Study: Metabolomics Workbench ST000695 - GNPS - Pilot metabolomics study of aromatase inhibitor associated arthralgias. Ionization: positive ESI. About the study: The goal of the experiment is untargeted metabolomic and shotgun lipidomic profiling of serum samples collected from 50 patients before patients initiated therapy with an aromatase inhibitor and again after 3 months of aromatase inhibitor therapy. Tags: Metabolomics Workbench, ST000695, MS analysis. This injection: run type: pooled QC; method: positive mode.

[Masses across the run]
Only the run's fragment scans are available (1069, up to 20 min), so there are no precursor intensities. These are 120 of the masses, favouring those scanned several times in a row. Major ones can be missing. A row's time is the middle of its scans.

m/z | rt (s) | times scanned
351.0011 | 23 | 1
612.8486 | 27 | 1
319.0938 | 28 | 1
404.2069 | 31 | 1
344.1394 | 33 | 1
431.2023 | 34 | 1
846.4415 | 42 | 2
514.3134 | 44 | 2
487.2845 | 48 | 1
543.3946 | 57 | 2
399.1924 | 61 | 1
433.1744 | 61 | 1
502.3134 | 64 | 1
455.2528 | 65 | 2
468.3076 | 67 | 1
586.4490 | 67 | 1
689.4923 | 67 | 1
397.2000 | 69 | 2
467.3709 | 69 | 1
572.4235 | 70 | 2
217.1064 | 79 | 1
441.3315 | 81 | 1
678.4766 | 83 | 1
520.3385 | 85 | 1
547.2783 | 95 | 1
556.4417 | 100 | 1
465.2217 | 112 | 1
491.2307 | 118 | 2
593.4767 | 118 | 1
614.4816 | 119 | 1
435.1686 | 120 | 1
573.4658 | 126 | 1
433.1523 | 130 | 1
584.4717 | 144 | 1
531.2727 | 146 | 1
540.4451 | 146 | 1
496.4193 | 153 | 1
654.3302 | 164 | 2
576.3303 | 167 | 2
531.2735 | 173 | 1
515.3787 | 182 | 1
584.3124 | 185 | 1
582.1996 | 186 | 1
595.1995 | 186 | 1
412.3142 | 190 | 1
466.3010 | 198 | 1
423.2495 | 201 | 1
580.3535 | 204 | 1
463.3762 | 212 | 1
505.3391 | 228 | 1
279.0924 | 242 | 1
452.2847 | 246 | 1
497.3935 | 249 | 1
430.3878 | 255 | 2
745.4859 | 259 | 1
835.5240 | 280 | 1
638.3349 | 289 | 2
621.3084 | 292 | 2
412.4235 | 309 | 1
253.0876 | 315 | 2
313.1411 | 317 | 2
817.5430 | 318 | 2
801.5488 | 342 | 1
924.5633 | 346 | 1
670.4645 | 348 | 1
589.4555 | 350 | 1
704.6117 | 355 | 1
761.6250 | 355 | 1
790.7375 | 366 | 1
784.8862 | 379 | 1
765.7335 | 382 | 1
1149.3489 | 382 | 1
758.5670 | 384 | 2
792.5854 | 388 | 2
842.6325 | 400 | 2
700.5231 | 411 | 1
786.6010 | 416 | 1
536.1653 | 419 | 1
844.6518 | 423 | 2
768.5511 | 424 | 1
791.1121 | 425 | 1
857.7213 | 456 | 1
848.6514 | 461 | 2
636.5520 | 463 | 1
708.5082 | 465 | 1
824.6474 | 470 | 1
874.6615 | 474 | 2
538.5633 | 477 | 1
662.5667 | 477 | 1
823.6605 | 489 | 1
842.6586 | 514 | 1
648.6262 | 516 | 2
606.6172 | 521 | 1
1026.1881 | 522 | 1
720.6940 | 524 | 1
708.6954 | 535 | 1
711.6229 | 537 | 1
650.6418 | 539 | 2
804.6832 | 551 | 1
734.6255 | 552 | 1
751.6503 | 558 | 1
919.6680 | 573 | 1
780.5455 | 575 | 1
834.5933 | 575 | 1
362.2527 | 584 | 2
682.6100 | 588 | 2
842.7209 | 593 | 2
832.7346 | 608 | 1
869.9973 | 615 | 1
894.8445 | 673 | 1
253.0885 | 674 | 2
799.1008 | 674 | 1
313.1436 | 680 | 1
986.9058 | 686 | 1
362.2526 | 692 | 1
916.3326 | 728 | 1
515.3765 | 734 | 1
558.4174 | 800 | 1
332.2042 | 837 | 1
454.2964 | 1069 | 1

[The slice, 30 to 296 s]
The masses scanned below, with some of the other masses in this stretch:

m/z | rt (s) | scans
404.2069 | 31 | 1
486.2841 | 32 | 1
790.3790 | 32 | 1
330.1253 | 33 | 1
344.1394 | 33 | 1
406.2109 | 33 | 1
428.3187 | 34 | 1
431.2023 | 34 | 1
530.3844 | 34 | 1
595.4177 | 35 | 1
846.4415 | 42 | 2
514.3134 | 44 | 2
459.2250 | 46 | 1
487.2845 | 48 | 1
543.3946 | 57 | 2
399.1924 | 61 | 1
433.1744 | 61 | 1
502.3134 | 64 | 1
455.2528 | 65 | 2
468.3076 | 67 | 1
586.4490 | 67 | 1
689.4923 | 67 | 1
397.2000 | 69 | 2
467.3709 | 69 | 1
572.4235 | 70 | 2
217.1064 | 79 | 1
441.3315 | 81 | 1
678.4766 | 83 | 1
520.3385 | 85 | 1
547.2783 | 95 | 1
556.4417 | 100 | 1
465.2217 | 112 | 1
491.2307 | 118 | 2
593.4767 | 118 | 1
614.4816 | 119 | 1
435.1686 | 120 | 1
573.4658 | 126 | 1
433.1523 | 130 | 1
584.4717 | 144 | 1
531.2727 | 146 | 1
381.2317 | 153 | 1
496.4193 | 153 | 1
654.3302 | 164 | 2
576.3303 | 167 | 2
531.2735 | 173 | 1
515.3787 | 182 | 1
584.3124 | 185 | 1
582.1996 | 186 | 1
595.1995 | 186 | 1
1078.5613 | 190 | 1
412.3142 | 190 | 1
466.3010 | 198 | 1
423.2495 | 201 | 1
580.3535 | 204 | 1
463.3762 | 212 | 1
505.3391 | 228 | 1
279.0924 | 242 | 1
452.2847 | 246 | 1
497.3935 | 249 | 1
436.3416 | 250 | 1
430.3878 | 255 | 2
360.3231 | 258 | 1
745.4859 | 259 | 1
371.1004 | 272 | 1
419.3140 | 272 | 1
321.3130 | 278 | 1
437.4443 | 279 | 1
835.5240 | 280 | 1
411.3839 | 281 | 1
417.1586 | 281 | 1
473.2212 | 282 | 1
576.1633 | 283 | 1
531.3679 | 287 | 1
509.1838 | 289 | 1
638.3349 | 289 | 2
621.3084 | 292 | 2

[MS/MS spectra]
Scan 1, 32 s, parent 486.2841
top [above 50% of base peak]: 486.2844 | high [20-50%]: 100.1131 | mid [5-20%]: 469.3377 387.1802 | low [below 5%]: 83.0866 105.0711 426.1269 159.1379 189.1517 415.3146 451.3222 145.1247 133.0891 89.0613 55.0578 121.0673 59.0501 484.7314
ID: Tentative composition C28H40NO6+. This spectrum alone may not be enough to confirm it.
Peaks: 486.2844 = C28H40NO6+ precursor | 387.1802 = C22H27O6+ loss of C6H13N | 159.1379 = C9H19O2+ | 105.0711 = C8H9+ | 100.1131 = C6H14N+ | 83.0866 = C6H11+

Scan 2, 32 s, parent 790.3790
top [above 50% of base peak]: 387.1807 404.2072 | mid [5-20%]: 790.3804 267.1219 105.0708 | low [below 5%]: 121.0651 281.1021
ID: Tentative composition C44H56NO12+. This ion alone may not settle the call.
Peaks: 790.3804 = C44H56NO12+ precursor | 404.2072 = C22H30NO6+ | 387.1807 = C22H27O6+ | 105.0708 = C8H9+

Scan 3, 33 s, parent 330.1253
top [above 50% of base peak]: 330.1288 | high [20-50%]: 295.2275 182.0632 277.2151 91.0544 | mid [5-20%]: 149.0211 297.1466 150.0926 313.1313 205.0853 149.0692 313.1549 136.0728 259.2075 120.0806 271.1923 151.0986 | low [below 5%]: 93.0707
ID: Low-mass fragments fit 93.0707 C7H9+, 91.0544 C7H7+. No confident formula. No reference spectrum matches.

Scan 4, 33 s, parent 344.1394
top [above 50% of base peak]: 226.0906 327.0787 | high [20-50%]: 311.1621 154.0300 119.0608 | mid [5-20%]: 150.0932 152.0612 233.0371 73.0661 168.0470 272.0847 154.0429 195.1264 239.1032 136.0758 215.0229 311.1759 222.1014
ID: Likely COCCCOc1ccnc(CSc2nc3ccccc3[nH]2)c1C or a close isomer (C18H21N3O2S, [M+H]+).
Candidates for C18H21N3O2S [M+H]+, with the chance of each: COCCCOc1ccnc(CSc2nc3ccccc3[nH]2)c1C, p=20% | Cc1c(OCCCCO)ccnc1CSc1nc2ccccc2[nH]1 (in silico), p=3% | other, p=77%
Peaks: 311.1621 = C18H21N3O2+• | 272.0847 = C14H14N3OS+ loss of C4H8O | 226.0906 = C11H16NO2S+ | 150.0932 = C9H12NO+ | 136.0758 = C8H10NO+ | 119.0608 = C7H7N2+ | 73.0661 = C4H9O+

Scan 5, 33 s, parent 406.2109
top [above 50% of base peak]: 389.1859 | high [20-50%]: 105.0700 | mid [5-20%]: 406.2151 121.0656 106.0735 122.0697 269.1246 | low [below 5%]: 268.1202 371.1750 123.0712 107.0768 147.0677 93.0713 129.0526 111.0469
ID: Tentative composition C22H30NO6+. The selected precursor is its M+2 isotope peak.

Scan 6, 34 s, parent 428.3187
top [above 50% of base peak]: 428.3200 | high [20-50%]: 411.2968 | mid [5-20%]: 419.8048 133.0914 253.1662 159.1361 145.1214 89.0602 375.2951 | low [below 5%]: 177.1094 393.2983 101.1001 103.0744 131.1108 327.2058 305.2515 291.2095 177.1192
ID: Losses from the precursor: NH3 to 411.2968. Low-mass fragments fit 89.0602 C4H9O2+. No confident formula. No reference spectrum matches.

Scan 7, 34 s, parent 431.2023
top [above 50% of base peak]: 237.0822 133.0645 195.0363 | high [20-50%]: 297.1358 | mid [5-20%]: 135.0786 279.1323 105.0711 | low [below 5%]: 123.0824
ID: Tentative composition C24H31O7+. A better scan would help confirm this.

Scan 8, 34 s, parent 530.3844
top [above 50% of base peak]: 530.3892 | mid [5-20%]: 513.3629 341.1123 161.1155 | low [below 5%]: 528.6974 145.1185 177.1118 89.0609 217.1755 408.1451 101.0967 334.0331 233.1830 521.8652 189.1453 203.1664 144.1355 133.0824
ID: Tentative composition C32H52NO5+. A better scan would help confirm this.

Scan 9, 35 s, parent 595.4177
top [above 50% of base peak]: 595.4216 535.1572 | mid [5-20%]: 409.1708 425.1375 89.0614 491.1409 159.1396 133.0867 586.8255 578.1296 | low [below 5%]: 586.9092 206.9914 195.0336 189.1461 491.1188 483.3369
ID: Low-mass fragments fit 159.1396 C9H19O2+, 89.0614 C4H9O2+. No confident formula. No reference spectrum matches.

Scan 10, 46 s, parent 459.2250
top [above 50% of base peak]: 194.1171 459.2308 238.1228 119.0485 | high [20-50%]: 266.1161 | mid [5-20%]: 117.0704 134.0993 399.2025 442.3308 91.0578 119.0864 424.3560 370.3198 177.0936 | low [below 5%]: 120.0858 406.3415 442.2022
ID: Low-mass fragments fit 119.0864 C9H11+, 117.0704 C9H9+. Formula candidates: C20H35N4O6S+ 0.25. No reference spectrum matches.

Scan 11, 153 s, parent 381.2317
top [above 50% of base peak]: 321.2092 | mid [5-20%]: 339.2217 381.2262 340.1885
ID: Formula candidates: C18H37O6S+ 0.10. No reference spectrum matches.

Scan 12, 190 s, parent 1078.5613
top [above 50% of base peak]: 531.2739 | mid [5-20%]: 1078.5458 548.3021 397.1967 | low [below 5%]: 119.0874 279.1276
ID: Tentative composition C66H80NO12+. This ion alone may not settle the call. Some main peaks are unassigned, so the spectrum may be mixed.

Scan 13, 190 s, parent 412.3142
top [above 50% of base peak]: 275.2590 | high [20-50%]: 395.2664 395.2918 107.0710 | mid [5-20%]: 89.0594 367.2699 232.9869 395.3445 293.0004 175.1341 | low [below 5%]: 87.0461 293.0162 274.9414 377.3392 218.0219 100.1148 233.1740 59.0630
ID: Losses from the precursor: NH3 to 395.2918. Low-mass fragments fit 107.0710 C4H11O3+, 89.0594 C4H9O2+. Formula candidates: C22H42N3O4+ 0.10. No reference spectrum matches.

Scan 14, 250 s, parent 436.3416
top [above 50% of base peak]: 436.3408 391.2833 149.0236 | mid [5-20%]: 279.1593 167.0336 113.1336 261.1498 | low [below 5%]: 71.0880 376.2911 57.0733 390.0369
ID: Likely formula C26H42O4 ([M+NH4]+, ion C26H46NO4+). Class: Benzene and substituted derivatives.
Peaks: 436.3408 = C26H46NO4+ precursor | 279.1593 = C16H23O4+ | 167.0336 = C8H7O4+ | 149.0236 = C8H5O3+ | 113.1336 = C8H17+

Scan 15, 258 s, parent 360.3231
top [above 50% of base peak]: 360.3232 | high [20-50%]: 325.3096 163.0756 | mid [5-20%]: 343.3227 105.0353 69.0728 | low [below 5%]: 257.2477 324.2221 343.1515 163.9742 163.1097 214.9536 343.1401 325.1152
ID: Ion formula C22H43NNaO+; adduct and structure open. This ion alone may not settle the call.

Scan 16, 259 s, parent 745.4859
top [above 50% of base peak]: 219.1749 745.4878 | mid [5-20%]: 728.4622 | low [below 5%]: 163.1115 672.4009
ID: Tentatively CC(C)(C)c1cc(Cn2c(=O)n(Cc3cc(C(C)(C)C)c(O)c(C(C)(C)C)c3)c(=O)n(Cc3cc(C(C)(C)C)c(O)c(C(C)(C)C)c3)c2=O)ccc1O (C44H61N3O6, [M+NH4]+). Class: Benzene and substituted derivatives.
Candidates for C44H61N3O6 [M+NH4]+, with the chance of each: CC(C)(C)c1cc(Cn2c(=O)n(Cc3cc(C(C)(C)C)c(O)c(C(C)(C)C)c3)c(=O)n(Cc3cc(C(C)(C)C)c(O)c(C(C)(C)C)c3)c2=O)ccc1O, p=67% | other, p=33%
Peaks: 745.4878 = C44H65N4O6+ precursor | 728.4622 = C44H62N3O6+ loss of NH3 | 219.1749 = C15H23O+

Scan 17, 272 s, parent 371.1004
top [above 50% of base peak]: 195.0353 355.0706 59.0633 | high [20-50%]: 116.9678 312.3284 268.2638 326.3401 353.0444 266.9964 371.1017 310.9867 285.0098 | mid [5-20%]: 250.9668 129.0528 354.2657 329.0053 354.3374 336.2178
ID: Reads as siloxane background ion.

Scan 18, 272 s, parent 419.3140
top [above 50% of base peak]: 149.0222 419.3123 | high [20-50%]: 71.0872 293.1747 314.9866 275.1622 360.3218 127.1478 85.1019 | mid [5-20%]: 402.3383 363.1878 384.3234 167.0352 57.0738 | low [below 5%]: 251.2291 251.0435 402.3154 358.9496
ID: Low-mass fragments fit 127.1478 C9H19+, 85.1019 C6H13+. No confident formula. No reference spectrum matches.

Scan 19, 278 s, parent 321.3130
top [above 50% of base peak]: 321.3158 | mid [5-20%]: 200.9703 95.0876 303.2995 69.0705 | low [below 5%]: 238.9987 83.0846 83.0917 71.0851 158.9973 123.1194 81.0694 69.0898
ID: Tentative composition C22H41O+. A better scan would help confirm this.

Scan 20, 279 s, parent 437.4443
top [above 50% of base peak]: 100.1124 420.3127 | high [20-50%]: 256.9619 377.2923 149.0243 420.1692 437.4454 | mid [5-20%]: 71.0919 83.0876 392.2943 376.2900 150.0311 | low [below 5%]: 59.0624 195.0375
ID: Likely formula C28H56N2O ([M+H]+, ion C28H57N2O+).

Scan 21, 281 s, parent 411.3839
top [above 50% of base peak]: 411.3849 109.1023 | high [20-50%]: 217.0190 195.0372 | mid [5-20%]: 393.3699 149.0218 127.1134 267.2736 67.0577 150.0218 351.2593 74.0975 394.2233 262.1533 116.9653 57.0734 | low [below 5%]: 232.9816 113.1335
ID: Tentative composition C26H51O3+. A better scan would help confirm this.

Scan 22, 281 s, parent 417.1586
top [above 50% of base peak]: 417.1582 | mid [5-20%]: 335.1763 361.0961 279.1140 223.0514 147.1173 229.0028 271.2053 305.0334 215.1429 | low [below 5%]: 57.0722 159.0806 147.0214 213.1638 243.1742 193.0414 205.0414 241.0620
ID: Tentatively CC(C)(C)c1ccc(OP2OCC3(COP(O)OC3)CO2)c(C(C)(C)C)c1 (C19H30O6P2, [M+H]+).
Candidates for C19H30O6P2 [M+H]+, with the chance of each: CC(C)(C)c1ccc(OP2OCC3(COP(O)OC3)CO2)c(C(C)(C)C)c1, p=53% | other, p=47%
Peaks: 417.1582 = C19H31O6P2+ precursor | 361.0961 = C15H23O6P2+ loss of C4H8 | 335.1763 = C19H28O3P+ loss of H3O3P | 305.0334 = C11H15O6P2+ | 243.1742 = C17H23O+ | 229.0028 = C5H11O6P2+ | 215.1429 = C15H19O+ | 213.1638 = C16H21+ | 159.0806 = C11H11O+ | 147.1173 = C11H15+ | 147.0214 = C5H8O3P+

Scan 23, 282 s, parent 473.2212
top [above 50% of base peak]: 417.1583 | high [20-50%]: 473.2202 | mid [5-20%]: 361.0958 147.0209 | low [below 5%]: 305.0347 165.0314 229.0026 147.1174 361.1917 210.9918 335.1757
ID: Formula candidates: C23H39O6P2+ 0.09. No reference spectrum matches.

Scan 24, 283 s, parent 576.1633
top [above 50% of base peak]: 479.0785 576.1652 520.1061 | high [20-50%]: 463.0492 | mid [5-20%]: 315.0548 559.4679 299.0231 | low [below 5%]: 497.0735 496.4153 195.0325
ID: Losses from the precursor: C4H8 to 520.1061. Formula candidates: C34H26NO8+ 0.29; C25H31NNaO13+ 0.12. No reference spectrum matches.

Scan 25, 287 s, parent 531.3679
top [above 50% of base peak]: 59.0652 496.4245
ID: Tentative composition C31H52N2O3P+. This ion alone may not settle the call.

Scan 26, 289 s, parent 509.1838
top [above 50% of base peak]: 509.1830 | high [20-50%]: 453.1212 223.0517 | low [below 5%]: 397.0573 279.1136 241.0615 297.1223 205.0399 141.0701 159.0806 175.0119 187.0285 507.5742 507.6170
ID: Reads as metal adduct ion.

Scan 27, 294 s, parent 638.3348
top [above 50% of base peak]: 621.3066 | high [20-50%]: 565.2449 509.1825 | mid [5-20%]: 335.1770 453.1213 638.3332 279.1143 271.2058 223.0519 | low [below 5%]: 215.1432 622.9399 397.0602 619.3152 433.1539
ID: Tentative composition C33H54NO7P2+. This ion alone may not settle the call.

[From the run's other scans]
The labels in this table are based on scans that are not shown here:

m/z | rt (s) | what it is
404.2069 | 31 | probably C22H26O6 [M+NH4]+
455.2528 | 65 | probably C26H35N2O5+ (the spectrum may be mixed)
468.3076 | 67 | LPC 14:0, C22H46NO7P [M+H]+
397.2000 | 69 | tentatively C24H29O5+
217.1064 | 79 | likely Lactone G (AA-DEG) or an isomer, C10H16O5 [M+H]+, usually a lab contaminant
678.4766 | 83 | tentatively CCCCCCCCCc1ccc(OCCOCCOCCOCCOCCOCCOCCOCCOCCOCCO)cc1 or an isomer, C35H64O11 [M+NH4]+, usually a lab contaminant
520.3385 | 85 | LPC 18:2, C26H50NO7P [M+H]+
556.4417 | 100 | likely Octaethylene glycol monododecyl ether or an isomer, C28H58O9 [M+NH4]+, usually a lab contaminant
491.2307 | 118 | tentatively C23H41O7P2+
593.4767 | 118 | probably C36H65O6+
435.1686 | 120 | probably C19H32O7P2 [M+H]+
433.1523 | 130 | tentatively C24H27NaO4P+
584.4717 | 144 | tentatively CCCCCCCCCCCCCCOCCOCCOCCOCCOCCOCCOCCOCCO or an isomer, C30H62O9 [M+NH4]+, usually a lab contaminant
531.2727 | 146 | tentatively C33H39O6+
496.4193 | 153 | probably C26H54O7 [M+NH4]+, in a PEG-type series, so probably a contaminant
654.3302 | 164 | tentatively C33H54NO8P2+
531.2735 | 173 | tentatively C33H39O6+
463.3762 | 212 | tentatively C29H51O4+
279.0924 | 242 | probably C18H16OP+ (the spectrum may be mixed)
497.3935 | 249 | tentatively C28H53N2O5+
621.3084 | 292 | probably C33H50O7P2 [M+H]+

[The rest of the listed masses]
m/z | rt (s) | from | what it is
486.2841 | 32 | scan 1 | tentatively C28H40NO6+
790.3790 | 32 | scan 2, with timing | probably [2M+NH4]+ of the molecule that gives 404.2069 (C22H26O6)
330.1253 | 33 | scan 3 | no label
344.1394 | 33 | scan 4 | likely COCCCOc1ccnc(CSc2nc3ccccc3[nH]2)c1C or an isomer, C18H21N3O2S [M+H]+
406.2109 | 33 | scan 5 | perhaps an isotope peak of C22H30NO6+
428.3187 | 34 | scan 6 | no label
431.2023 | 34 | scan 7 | tentatively C24H31O7+
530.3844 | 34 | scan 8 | tentatively C32H52NO5+
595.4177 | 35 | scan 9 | no label
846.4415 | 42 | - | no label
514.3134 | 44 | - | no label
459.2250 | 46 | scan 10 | no label
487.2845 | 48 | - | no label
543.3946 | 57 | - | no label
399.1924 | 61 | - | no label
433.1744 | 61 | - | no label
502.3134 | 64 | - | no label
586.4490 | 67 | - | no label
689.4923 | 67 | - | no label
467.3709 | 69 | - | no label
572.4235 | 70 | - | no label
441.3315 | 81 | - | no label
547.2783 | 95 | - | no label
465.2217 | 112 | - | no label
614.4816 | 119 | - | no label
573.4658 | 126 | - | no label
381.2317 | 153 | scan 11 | no label
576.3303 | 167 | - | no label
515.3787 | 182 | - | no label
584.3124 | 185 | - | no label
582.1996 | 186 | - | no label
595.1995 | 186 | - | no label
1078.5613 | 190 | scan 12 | tentatively C66H80NO12+ (the spectrum may be mixed)
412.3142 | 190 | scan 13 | no label
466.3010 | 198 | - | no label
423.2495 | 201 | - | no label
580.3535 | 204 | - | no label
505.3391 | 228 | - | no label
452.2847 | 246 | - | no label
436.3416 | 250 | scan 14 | probably C26H42O4 [M+NH4]+
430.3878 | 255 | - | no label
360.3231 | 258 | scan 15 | probably C22H43NNaO+
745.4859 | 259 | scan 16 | tentatively CC(C)(C)c1cc(Cn2c(=O)n(Cc3cc(C(C)(C)C)c(O)c(C(C)(C)C)c3)c(=O)n(Cc3cc(C(C)(C)C)c(O)c(C(C)(C)C)c3)c2=O)ccc1O, C44H61N3O6 [M+NH4]+, usually a lab contaminant
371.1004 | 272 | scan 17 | probably a siloxane background ion
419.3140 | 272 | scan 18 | no label
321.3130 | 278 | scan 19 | tentatively C22H41O+
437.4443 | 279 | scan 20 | probably C28H56N2O [M+H]+
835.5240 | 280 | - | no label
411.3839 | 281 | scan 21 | tentatively C26H51O3+
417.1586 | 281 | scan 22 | tentatively CC(C)(C)c1ccc(OP2OCC3(COP(O)OC3)CO2)c(C(C)(C)C)c1, C19H30O6P2 [M+H]+, usually a lab contaminant
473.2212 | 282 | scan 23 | no label
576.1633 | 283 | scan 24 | no label
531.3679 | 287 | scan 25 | tentatively C31H52N2O3P+
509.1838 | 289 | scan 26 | probably a metal adduct ion
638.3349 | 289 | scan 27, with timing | probably [M+NH4]+ of the molecule that gives 621.3084 (C33H50O7P2)

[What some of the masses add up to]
- At 31 s, 2 masses probably come from one molecule, C22H26O6: 404.2069 [M+NH4]+ and 790.3790 [2M+NH4]+.
- At 292 s, 2 masses probably come from one molecule, C33H50O7P2: 621.3084 [M+H]+ and 638.3349 [M+NH4]+.